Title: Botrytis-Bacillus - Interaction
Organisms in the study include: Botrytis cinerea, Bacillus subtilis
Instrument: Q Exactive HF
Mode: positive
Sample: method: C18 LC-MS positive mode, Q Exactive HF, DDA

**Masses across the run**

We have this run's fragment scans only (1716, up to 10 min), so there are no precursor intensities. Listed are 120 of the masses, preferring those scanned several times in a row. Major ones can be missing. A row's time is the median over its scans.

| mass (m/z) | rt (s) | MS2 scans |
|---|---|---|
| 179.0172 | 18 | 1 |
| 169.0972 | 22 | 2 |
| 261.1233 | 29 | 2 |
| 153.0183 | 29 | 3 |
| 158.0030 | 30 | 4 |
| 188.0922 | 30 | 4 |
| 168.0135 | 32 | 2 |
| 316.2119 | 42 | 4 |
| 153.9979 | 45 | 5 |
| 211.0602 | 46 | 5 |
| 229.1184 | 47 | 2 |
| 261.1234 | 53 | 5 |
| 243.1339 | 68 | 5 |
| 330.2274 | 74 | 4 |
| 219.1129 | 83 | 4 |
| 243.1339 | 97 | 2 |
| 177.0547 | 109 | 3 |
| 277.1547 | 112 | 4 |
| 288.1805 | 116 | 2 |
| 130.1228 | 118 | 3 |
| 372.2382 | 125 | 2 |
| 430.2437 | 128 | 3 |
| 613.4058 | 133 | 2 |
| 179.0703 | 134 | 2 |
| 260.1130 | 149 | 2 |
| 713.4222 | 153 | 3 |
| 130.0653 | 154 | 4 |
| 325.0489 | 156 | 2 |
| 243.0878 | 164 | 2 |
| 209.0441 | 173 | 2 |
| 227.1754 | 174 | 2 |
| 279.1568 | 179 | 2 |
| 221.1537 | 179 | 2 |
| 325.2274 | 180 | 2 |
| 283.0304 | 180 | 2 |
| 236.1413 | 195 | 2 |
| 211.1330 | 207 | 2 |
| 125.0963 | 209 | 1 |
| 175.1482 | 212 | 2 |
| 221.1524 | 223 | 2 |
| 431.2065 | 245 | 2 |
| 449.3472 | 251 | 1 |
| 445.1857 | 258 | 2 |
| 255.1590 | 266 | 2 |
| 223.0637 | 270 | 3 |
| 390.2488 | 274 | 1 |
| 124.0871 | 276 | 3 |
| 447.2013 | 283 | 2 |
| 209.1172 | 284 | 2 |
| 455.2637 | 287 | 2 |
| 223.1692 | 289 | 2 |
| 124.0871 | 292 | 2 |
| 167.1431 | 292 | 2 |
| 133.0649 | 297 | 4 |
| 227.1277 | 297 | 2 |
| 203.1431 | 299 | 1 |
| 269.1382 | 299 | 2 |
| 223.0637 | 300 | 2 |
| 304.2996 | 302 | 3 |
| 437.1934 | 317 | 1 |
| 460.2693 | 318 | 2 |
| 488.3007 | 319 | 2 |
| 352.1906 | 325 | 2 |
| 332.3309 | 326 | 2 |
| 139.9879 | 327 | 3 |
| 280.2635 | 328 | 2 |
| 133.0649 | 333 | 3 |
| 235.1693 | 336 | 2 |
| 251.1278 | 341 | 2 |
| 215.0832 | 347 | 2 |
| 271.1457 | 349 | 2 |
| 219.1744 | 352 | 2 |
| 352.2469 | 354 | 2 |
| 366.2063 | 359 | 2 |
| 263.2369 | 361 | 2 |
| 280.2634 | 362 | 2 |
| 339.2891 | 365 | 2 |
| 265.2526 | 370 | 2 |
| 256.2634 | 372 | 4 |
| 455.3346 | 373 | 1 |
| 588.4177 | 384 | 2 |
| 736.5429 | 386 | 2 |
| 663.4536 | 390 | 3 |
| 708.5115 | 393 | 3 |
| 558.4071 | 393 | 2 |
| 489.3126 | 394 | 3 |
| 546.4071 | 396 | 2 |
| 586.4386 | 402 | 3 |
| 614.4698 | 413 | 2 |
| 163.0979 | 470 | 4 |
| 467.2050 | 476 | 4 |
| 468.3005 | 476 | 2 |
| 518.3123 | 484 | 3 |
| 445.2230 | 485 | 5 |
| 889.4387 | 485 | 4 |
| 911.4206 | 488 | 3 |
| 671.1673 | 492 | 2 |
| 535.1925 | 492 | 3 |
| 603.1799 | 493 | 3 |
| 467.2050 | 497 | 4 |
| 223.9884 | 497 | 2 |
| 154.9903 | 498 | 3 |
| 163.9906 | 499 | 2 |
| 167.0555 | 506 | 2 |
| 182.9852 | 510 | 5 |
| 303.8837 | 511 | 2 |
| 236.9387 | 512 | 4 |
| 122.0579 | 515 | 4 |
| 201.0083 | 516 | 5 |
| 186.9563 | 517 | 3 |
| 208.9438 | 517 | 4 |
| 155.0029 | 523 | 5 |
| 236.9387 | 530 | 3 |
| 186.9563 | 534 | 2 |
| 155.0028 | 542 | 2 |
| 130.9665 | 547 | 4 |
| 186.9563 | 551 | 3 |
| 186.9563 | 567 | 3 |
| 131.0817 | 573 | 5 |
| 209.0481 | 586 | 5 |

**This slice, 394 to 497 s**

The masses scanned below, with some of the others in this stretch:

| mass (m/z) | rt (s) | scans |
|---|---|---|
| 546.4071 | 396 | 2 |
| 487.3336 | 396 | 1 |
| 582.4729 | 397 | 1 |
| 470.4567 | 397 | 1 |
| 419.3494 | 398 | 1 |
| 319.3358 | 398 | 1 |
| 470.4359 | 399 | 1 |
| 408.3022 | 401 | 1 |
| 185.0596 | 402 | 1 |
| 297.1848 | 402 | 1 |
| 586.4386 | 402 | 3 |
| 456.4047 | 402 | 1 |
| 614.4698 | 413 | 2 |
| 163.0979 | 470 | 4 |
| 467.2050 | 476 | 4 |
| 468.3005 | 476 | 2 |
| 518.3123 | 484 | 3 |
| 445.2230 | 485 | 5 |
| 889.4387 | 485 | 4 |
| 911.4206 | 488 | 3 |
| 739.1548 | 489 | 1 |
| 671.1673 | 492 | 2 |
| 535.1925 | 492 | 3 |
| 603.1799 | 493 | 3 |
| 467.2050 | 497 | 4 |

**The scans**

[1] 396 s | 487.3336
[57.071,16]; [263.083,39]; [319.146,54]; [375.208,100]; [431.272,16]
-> C30H48O3P+; most likely C30H47O3P as [M+H]+. No structure assigned.

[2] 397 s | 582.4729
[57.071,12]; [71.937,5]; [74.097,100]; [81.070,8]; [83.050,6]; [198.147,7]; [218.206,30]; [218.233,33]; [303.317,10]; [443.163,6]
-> Fragments with one fitting formula: 83.050 C5H7O+, 81.070 C6H9+, 74.097 C4H12N+, 57.071 C4H9+.

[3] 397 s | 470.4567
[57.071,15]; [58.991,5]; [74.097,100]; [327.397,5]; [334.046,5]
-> Composition C29H60NO3+; not identified further. (p = 0.97).
Assigned peaks:
- 57.071 C4H9+
- 74.097 C4H12N+

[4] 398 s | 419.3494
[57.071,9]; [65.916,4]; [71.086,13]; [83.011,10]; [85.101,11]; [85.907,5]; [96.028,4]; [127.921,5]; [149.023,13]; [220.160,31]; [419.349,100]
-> Fragments with one fitting formula: 85.101 C6H13+, 71.086 C5H11+.

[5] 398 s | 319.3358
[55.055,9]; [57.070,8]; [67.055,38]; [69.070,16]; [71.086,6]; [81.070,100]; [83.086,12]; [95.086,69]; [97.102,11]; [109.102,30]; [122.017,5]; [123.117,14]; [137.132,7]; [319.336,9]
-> Composition C23H43+; not identified further. (p = 0.99).
Assigned peaks:
- 55.055 C4H7+
- 57.070 C4H9+
- 67.055 C5H7+
- 69.070 C5H9+
- 71.086 C5H11+
- 81.070 C6H9+
- 83.086 C6H11+
- 95.086 C7H11+
- 97.102 C7H13+
- 109.102 C8H13+
- 123.117 C9H15+ loss of C14H28
- 137.132 C10H17+ loss of C13H26
- 319.336 precursor

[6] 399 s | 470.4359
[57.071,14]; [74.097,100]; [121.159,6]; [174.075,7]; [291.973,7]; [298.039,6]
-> Ranked ion formulas (unconfirmed): C32H56NO+, score 0.66. If right, neutral C32H55NO, [M+H]+. If C32H56NO+: assigned ions: 74.097 C4H12N+, 57.071 C4H9+.

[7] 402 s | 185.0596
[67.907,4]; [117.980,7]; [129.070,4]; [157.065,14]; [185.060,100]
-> C12H9O2+; most likely C12H8O2 as [M+H]+. No structure assigned. (p = 0.92).
Assigned peaks:
- 129.070 C10H9+ loss of C2O2
- 157.065 C11H9O+ loss of CO
- 185.060 precursor
Ranked candidates for C12H10O3 [M+H-H2O]+:
- 2-Naphthoxyacetic acid, O=C(O)COc1ccc2ccccc2c1 (0.16)
- other (0.84)

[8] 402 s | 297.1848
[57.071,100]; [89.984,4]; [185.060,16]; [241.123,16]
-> C20H25O2+; most likely C20H24O2 as [M+H]+. No structure assigned. (p = 0.91).
Assigned peaks:
- 57.071 C4H9+
- 185.060 C12H9O2+ loss of C8H16
- 241.123 C16H17O2+ loss of C4H8

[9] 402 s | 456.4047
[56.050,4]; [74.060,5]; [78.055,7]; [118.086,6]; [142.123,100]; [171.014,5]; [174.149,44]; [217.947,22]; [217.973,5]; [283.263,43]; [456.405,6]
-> Best ion formula, uncertain: C27H54NO4+. (p = 0.62).
Assigned peaks:
- 56.050 C3H6N+
- 74.060 C3H8NO+
- 78.055 C2H8NO2+
- 118.086 C5H12NO2+
- 142.123 C8H16NO+
- 174.149 C9H20NO2+
- 283.263 C18H35O2+ loss of C9H19NO2
- 456.405 precursor

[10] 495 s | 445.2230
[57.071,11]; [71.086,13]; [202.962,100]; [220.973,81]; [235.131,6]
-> Best structure, with high confidence: Docusate, CCCCC(CC)COC(=O)CC(C(=O)OCC(CC)CCCC)S(=O)(=O)O (C20H38O7S, [M+Na]+). (p = 0.90).
Assigned peaks:
- 57.071 C4H9+ (piece *CCCC)
- 71.086 C5H11+
- 202.962 C4H4NaO6S+
- 220.973 C4H6NaO7S+
- 235.131 C12H20NaO3+
Ranked candidates for C20H38O7S [M+Na]+:
- Docusate, CCCCC(CC)COC(=O)CC(C(=O)OCC(CC)CCCC)S(=O)(=O)O (0.90)
- other (0.10)

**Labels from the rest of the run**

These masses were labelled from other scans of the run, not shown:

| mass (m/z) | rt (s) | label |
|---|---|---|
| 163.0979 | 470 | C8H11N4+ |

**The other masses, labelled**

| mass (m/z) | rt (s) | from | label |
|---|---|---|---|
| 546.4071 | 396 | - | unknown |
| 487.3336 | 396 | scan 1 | probably C30H47O3P [M+H]+ |
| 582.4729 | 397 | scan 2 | unknown |
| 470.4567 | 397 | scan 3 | C29H60NO3+ |
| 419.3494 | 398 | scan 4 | unknown |
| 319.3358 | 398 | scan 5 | C23H43+ |
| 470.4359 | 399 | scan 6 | unknown |
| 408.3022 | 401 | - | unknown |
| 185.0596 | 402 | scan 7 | probably C12H8O2 [M+H]+ |
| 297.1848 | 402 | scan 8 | probably C20H24O2 [M+H]+ |
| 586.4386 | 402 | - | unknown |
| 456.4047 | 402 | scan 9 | tentatively C27H54NO4+ |
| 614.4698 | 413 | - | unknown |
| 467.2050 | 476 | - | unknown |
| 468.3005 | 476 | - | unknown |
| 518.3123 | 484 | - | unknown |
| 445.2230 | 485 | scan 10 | Docusate, C20H38O7S [M+Na]+, usually a lab contaminant |
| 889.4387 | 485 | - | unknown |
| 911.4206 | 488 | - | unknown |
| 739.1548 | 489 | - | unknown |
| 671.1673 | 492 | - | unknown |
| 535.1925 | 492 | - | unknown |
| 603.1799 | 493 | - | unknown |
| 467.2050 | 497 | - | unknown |